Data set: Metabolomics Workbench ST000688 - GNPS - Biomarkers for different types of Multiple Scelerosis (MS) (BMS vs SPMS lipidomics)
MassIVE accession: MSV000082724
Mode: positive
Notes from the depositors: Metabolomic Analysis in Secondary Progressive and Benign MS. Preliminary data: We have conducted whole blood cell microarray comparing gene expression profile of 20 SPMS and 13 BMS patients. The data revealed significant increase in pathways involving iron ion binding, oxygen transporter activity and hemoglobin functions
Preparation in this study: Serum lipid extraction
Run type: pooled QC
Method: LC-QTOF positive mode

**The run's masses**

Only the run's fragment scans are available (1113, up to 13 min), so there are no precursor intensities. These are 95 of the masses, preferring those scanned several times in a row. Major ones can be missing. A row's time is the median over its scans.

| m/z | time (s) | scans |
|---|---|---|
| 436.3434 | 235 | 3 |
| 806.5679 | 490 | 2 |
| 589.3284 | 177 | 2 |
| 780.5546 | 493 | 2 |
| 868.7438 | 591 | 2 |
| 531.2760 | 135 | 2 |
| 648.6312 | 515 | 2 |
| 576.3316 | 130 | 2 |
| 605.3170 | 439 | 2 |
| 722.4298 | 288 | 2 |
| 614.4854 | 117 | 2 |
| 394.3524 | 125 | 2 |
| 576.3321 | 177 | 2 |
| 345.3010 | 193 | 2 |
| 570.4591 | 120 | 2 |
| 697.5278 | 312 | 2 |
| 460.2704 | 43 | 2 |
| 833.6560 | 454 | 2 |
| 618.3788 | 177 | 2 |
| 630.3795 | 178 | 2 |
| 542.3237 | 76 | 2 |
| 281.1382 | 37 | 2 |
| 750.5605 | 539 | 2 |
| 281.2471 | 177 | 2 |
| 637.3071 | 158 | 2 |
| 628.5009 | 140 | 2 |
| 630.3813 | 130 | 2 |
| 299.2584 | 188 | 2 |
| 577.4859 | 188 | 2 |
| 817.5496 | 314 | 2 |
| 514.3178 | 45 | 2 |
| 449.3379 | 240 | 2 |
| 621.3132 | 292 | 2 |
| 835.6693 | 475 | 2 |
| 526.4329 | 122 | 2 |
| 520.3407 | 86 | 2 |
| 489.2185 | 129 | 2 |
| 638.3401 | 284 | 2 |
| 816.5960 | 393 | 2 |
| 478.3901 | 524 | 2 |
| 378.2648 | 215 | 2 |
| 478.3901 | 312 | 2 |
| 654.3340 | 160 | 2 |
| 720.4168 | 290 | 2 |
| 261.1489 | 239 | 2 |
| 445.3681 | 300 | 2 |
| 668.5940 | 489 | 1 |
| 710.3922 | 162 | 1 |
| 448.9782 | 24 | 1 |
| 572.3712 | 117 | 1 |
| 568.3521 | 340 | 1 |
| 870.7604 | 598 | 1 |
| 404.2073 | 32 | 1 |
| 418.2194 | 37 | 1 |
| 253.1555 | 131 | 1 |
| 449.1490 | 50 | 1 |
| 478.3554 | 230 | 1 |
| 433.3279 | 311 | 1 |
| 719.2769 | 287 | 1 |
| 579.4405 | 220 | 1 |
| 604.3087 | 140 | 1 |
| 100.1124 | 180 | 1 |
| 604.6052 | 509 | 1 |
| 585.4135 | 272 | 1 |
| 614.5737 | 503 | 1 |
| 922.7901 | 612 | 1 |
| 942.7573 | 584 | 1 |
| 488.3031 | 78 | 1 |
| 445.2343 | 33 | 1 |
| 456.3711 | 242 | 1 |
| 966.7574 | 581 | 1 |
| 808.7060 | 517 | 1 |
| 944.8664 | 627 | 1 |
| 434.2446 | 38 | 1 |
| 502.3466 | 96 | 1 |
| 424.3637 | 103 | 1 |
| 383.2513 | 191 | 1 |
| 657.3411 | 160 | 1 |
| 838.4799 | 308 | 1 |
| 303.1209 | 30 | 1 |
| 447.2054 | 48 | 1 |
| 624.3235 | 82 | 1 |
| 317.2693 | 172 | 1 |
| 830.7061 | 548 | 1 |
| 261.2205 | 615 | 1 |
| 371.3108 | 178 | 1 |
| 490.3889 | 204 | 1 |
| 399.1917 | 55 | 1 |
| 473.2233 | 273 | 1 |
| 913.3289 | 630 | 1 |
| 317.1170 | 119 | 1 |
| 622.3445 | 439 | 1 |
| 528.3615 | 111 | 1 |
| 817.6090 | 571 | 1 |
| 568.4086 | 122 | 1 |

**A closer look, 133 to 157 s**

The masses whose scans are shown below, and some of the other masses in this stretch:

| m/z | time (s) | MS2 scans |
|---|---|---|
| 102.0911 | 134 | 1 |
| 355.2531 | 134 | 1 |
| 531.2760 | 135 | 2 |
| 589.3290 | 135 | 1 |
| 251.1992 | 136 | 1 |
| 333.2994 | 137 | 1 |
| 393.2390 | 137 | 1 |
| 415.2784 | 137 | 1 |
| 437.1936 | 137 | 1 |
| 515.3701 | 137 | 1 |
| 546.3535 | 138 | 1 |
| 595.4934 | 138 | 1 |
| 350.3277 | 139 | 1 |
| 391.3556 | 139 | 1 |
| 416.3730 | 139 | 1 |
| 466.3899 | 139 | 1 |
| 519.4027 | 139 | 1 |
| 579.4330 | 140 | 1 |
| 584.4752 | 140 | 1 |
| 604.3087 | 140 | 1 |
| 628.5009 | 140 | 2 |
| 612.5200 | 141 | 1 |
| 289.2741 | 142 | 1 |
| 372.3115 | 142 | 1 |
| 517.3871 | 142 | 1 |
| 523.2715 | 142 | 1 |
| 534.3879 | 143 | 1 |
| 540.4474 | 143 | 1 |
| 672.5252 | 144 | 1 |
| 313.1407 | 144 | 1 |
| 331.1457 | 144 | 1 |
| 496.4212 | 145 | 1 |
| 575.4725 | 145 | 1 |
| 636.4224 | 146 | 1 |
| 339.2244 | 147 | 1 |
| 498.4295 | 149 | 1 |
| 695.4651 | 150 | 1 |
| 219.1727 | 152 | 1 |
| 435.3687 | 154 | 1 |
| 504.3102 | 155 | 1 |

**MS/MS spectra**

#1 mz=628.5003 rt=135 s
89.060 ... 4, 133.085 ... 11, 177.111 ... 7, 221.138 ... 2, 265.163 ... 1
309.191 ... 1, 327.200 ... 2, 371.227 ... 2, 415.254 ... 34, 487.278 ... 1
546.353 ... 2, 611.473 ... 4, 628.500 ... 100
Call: Likely formula C32H66O10 ([M+NH4]+, ion C32H70NO10+). (p = 0.84). Likely class: Organooxygen compounds.
Structure candidates for C32H66O10 [M+NH4]+, most likely first: 44% CCCCCCCCCCCCCCOCCOCCOCCOCCOCCOCCOCCOCCOCCO | 3% CCCCCCCCCCCCC(C)OCCOCCOCCOCCOCCOCCOCCOCCOCCO (in silico) | 53% something else
Annotated peaks: m/z 628.500 C32H70NO10+ precursor | m/z 611.473 C32H67O10+ | m/z 415.254 C18H39O10+ | m/z 371.227 C16H35O9+ | m/z 327.200 C14H31O8+ | m/z 221.138 C10H21O5+ | m/z 177.111 C8H17O4+ | m/z 133.085 C6H13O3+ | m/z 89.060 C4H9O2+

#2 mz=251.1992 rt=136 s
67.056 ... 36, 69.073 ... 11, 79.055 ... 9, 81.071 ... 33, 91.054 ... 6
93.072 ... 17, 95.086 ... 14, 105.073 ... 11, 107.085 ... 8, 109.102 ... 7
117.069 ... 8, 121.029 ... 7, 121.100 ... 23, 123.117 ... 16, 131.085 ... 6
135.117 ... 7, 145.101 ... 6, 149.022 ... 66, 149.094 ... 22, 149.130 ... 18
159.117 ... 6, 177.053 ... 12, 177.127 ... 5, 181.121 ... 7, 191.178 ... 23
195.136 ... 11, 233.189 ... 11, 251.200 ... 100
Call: Tentative composition C16H27O2+. (p = 0.80).
Annotated peaks: m/z 251.200 C16H27O2+ precursor | m/z 233.189 C16H25O+ | m/z 195.136 C12H19O2+ | m/z 191.178 C14H23+ | m/z 181.121 C11H17O2+ | m/z 177.127 C12H17O+ | m/z 149.094 C10H13O+ | m/z 135.117 C10H15+ | m/z 131.085 C10H11+ | m/z 123.117 C9H15+ | m/z 121.100 C9H13+ | m/z 117.069 C9H9+ | m/z 109.102 C8H13+ | m/z 107.085 C8H11+ | m/z 95.086 C7H11+ | m/z 91.054 C7H7+ | m/z 81.071 C6H9+ | m/z 79.055 C6H7+

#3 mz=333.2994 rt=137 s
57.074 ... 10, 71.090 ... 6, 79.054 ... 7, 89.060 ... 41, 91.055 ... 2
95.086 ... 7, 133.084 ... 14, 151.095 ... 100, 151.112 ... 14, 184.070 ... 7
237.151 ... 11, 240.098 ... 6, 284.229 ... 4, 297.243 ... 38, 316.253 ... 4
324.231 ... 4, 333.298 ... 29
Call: Likely formula C19H40O4 ([M+H]+, ion C19H41O4+). (p = 0.93). Likely class: Organooxygen compounds.
Structure candidates for C19H40O4 [M+H]+, most likely first: 39% 2-[2-(2-tridecoxyethoxy)ethoxy]ethanol, CCCCCCCCCCCCCOCCOCCOCCO | 61% something else
Annotated peaks: m/z 333.298 C19H41O4+ precursor | m/z 151.112 C10H15O+ | m/z 151.095 C6H15O4+ | m/z 95.086 C7H11+ | m/z 79.054 C6H7+

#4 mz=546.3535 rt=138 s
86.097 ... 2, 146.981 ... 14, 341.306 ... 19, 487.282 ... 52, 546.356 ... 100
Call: Tentatively the lipid LPC 18:0 (C26H54NO7P, [M+Na]+). (p = 0.63).
Annotated peaks: m/z 546.356 C26H54NNaO7P+ precursor | m/z 487.282 C23H45NaO7P+ | m/z 341.306 C21H41O3+ | m/z 146.981 C2H5NaO4P+

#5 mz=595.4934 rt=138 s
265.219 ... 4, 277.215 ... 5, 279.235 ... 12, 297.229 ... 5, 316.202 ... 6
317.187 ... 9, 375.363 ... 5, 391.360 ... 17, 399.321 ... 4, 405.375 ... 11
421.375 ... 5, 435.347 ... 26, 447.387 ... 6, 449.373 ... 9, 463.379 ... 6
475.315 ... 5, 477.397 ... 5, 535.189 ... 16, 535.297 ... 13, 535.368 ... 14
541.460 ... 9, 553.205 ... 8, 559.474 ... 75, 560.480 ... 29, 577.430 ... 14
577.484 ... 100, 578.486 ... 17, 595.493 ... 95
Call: The ion is C36H67O6+. (p = 0.95).
Annotated peaks: m/z 595.493 C36H67O6+ precursor | m/z 577.484 C36H65O5+ | m/z 559.474 C36H63O4+ | m/z 541.460 C36H61O3+ | m/z 463.379 C29H51O4+ | m/z 435.347 C27H47O4+ | m/z 405.375 C27H49O2+ | m/z 391.360 C26H47O2+ | m/z 375.363 C26H47O+ | m/z 277.215 C18H29O2+

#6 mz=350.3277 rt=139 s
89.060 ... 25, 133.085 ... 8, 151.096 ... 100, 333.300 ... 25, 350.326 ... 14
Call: Elutes with scan 3, and together they fit one molecule, C19H40O4, as [M+H]+ there and [M+NH4]+ here. Tentatively 2-[2-(2-tridecoxyethoxy)ethoxy]ethanol, CCCCCCCCCCCCCOCCOCCOCCO or a related isomer (C19H40O4, [M+NH4]+). (p = 0.51). Likely class: Organooxygen compounds.
Annotated peaks: m/z 350.326 C19H44NO4+ precursor | m/z 333.300 C19H41O4+ | m/z 151.096 C6H15O4+

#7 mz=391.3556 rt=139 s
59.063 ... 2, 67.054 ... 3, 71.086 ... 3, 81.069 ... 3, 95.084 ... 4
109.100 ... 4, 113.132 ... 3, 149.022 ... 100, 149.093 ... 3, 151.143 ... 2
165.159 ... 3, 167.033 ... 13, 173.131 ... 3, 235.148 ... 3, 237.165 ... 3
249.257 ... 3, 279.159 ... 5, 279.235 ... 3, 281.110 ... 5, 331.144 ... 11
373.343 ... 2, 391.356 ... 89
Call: Tentative composition C21H47N2O4+. Another ion of the same compound would help confirm this.

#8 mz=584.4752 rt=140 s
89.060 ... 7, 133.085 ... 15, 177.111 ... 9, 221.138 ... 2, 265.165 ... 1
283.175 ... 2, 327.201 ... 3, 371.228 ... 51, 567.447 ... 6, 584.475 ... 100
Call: Likely formula C30H62O9 ([M+NH4]+, ion C30H66NO9+). (p = 0.81).
Structure candidates for C30H62O9 [M+NH4]+, most likely first: 43% CCCCCCCCCCCCCCOCCOCCOCCOCCOCCOCCOCCOCCO | 5% CCCCCCCCCCCCC(C)OCCOCCOCCOCCOCCOCCOCCOCCO (in silico) | 52% something else
Annotated peaks: m/z 584.475 C30H66NO9+ precursor | m/z 567.447 C30H63O9+ | m/z 371.228 C16H35O9+ | m/z 327.201 C14H31O8+ | m/z 283.175 C12H27O7+ | m/z 221.138 C10H21O5+ | m/z 177.111 C8H17O4+ | m/z 133.085 C6H13O3+ | m/z 89.060 C4H9O2+

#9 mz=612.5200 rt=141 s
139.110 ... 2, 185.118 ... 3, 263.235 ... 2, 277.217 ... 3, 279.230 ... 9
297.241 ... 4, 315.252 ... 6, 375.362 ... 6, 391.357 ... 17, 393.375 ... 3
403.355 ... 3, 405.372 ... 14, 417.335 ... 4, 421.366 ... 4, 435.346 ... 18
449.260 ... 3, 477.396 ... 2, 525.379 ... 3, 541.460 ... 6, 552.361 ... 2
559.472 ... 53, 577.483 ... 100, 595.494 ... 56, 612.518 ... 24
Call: Likely formula C36H66O6 ([M+NH4]+, ion C36H70NO6+). (p = 0.86).
Annotated peaks: m/z 612.518 C36H70NO6+ precursor | m/z 595.494 C36H67O6+ | m/z 577.483 C36H65O5+ | m/z 559.472 C36H63O4+ | m/z 541.460 C36H61O3+ | m/z 405.372 C27H49O2+ | m/z 391.357 C26H47O2+ | m/z 375.362 C26H47O+ | m/z 315.252 C18H35O4+ | m/z 279.230 C18H31O2+

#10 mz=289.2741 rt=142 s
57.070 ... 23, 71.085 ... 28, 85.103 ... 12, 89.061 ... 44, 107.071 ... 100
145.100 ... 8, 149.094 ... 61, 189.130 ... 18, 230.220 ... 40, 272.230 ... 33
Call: Tentative composition C17H37O3+. Another ion of the same compound would help confirm this. (p = 0.61).
Annotated peaks: m/z 107.071 C4H11O3+ | m/z 71.085 C5H11+ | m/z 57.070 C4H9+

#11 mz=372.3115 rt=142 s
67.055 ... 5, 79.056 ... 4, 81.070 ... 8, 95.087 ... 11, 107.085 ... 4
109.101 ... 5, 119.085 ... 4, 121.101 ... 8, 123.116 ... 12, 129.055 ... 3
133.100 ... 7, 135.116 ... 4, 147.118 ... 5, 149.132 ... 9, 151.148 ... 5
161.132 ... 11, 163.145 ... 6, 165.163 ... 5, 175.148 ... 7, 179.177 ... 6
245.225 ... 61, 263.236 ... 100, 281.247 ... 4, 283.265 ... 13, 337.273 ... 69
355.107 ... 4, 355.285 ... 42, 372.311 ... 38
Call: [M+NH4]+ of MG 18:2, C21H38O4. (p = 0.96).
Annotated peaks: m/z 372.311 C21H42NO4+ precursor | m/z 355.285 C21H39O4+ | m/z 337.273 C21H37O3+ | m/z 283.265 C18H35O2+ | m/z 263.236 C18H31O+ | m/z 245.225 C18H29+ | m/z 175.148 C13H19+ | m/z 165.163 C12H21+ | m/z 161.132 C12H17+ | m/z 151.148 C11H19+ | m/z 149.132 C11H17+ | m/z 147.118 C11H15+ | m/z 135.116 C10H15+ | m/z 133.100 C10H13+ | m/z 123.116 C9H15+ | m/z 121.101 C9H13+ | m/z 109.101 C8H13+ | m/z 107.085 C8H11+ | m/z 95.087 C7H11+ | m/z 81.070 C6H9+ | m/z 67.055 C5H7+

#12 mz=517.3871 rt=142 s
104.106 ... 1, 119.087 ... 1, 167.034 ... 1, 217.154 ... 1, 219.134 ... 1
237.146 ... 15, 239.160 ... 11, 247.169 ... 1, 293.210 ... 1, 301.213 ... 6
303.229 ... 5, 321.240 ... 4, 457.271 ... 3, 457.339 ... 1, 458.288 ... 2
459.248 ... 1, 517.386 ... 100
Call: Tentative composition C30H54NaO5+. (p = 0.57).
Annotated peaks: m/z 517.386 C30H54NaO5+ precursor | m/z 301.213 C18H30NaO2+ | m/z 247.169 C16H23O2+ | m/z 239.160 C12H24NaO3+ | m/z 219.134 C12H20NaO2+ | m/z 217.154 C13H22NaO+ | m/z 167.034 C8H7O4+

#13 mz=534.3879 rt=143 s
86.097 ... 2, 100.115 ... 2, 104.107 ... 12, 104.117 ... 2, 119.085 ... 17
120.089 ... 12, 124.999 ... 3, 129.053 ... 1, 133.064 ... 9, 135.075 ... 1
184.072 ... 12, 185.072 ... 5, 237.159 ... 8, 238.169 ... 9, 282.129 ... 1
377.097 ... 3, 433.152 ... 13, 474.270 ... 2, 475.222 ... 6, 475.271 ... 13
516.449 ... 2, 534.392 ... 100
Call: Small ions: 104.117 C4H14N3+, 104.107 C5H14NO+, 86.097 C5H12N+. No confident formula. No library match.

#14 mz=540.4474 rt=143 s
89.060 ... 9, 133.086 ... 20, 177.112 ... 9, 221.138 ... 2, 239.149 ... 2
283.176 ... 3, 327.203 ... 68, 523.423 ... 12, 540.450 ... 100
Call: Likely formula C28H58O8 ([M+NH4]+, ion C28H62NO8+). (p = 0.87).
Structure candidates for C28H58O8 [M+NH4]+, most likely first: 26% CCCCCCCCCCCCCCOCCOCCOCCOCCOCCOCCOCCO | 6% CCCCCCCCCCCCC(C)OCCOCCOCCOCCOCCOCCOCCO (in silico) | 68% something else
Annotated peaks: m/z 540.450 C28H62NO8+ precursor | m/z 523.423 C28H59O8+ | m/z 327.203 C14H31O8+ | m/z 283.176 C12H27O7+

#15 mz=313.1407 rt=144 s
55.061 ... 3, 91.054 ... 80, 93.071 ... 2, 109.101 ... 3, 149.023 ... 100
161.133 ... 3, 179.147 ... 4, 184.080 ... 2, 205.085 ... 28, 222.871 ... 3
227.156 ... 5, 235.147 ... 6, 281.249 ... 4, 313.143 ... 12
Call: [M+H]+ of C19H20O4: Benzyl butyl phthalate, CCCCOC(=O)c1ccccc1C(=O)OCc1ccccc1, or an isomer much like it. (p = 0.94).
Structure candidates for C19H20O4 [M+H]+, most likely first: 45% Benzyl butyl phthalate, CCCCOC(=O)c1ccccc1C(=O)OCc1ccccc1 | 55% something else
Annotated peaks: m/z 313.143 C19H21O4+ precursor | m/z 235.147 C18H19+ | m/z 205.085 C12H13O3+ | m/z 149.023 C8H5O3+ | m/z 91.054 C7H7+

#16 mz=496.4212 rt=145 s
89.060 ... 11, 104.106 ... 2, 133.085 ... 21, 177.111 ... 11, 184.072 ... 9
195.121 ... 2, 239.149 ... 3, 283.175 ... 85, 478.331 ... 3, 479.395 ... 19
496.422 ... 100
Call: Likely formula C26H54O7 ([M+NH4]+, ion C26H58NO7+). (p = 0.99). Likely class: Organooxygen compounds.
Annotated peaks: m/z 496.422 C26H58NO7+ precursor | m/z 479.395 C26H55O7+ | m/z 283.175 C12H27O7+

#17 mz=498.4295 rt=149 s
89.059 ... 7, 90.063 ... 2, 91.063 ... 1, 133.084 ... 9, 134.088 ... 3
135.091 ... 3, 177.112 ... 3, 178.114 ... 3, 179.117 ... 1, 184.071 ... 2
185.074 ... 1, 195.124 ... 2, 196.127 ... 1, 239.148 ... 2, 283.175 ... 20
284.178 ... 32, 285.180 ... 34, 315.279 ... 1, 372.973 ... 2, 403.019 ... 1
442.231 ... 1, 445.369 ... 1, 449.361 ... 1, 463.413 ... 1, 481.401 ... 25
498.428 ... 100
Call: Tentative composition C26H58NO7+. What was isolated is the M+2 isotope of that ion.

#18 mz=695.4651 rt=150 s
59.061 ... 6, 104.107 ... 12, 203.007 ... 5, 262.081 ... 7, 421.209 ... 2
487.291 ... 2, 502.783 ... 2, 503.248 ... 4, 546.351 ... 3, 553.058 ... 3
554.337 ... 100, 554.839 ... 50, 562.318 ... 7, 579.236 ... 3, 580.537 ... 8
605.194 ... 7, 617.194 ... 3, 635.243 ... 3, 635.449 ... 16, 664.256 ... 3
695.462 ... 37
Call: Small ions: 104.107 C5H14NO+, 59.061 C2H7N2+. No confident formula. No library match.

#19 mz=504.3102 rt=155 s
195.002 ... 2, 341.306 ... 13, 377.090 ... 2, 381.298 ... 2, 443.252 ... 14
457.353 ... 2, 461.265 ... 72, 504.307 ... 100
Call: LPE 18:0, C23H48NO7P, [M+Na]+ (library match). Branching and the place of the chain on the backbone are not determined. Belongs to lysophosphatidylethanolamine.
Annotated peaks: m/z 504.307 C23H48NNaO7P+ precursor | m/z 461.265 C21H43NaO7P+ | m/z 443.252 C21H41NaO6P+ | m/z 381.298 C21H42NaO4+ | m/z 341.306 C21H41O3+ | m/z 195.002 C3H9NaO6P+

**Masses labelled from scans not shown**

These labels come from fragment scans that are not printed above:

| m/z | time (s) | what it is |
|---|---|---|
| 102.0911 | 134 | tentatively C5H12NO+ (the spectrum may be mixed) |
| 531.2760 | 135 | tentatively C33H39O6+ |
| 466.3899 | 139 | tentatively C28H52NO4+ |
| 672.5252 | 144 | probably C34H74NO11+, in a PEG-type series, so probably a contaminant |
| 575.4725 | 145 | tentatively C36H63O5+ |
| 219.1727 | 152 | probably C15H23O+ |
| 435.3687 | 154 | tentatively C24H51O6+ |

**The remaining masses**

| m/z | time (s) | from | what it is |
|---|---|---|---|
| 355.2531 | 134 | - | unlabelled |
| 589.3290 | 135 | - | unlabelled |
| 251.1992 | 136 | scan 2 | tentatively C16H27O2+ |
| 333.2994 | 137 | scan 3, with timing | probably [M+H]+ of the molecule that gives 350.3277 (tentatively 2-[2-(2-tridecoxyethoxy)ethoxy]ethanol or an isomer), usually a lab contaminant |
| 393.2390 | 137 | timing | probably [M+K]+ of the molecule that gives 372.3115 (MG 18:2) |
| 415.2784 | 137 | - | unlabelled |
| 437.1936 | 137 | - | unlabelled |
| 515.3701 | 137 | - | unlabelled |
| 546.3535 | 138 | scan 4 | tentatively LPC 18:0, C26H54NO7P [M+Na]+ |
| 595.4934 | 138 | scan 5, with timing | probably [M+H]+ of the molecule that gives 612.5200 (C36H66O6) |
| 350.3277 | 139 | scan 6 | tentatively 2-[2-(2-tridecoxyethoxy)ethoxy]ethanol or an isomer, C19H40O4 [M+NH4]+, usually a lab contaminant |
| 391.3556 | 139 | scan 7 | tentatively C21H47N2O4+ |
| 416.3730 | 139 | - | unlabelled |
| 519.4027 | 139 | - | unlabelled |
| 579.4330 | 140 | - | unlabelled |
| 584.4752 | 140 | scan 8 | probably C30H62O9 [M+NH4]+, in a PEG-type series, so probably a contaminant |
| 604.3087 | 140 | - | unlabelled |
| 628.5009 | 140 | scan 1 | probably C32H66O10 [M+NH4]+, in a PEG-type series, so probably a contaminant |
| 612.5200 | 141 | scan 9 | probably C36H66O6 [M+NH4]+ |
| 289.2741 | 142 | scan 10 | tentatively C17H37O3+ |
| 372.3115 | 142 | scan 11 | MG 18:2, C21H38O4 [M+NH4]+ |
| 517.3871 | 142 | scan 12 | tentatively C30H54NaO5+ |
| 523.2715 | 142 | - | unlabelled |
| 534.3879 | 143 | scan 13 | unlabelled |
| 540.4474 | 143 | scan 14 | probably C28H58O8 [M+NH4]+, in a PEG-type series, so probably a contaminant |
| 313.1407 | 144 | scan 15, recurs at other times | Benzyl butyl phthalate or an isomer, C19H20O4 [M+H]+, usually a lab contaminant (perhaps background, or a peak's tail) |
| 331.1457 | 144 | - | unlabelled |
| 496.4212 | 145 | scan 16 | probably C26H54O7 [M+NH4]+, in a PEG-type series, so probably a contaminant |
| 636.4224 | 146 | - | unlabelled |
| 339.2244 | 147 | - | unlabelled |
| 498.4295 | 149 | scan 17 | perhaps an isotope peak of C26H58NO7+ |
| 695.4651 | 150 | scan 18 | unlabelled |
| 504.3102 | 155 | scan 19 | putatively LPE 18:0, C23H48NO7P [M+Na]+ |

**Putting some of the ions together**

- At 139 s, 2 masses probably come from one molecule, tentatively 2-[2-(2-tridecoxyethoxy)ethoxy]ethanol or an isomer (C19H40O4), usually a lab contaminant: 350.3277 [M+NH4]+ and 333.2994 [M+H]+.
- At 141 s, 2 masses probably come from one molecule, C36H66O6: 612.5200 [M+NH4]+ and 595.4934 [M+H]+.
- At 142 s, 2 masses probably come from one molecule, MG 18:2 (C21H38O4): 372.3115 [M+NH4]+ and 393.2390 [M+K]+.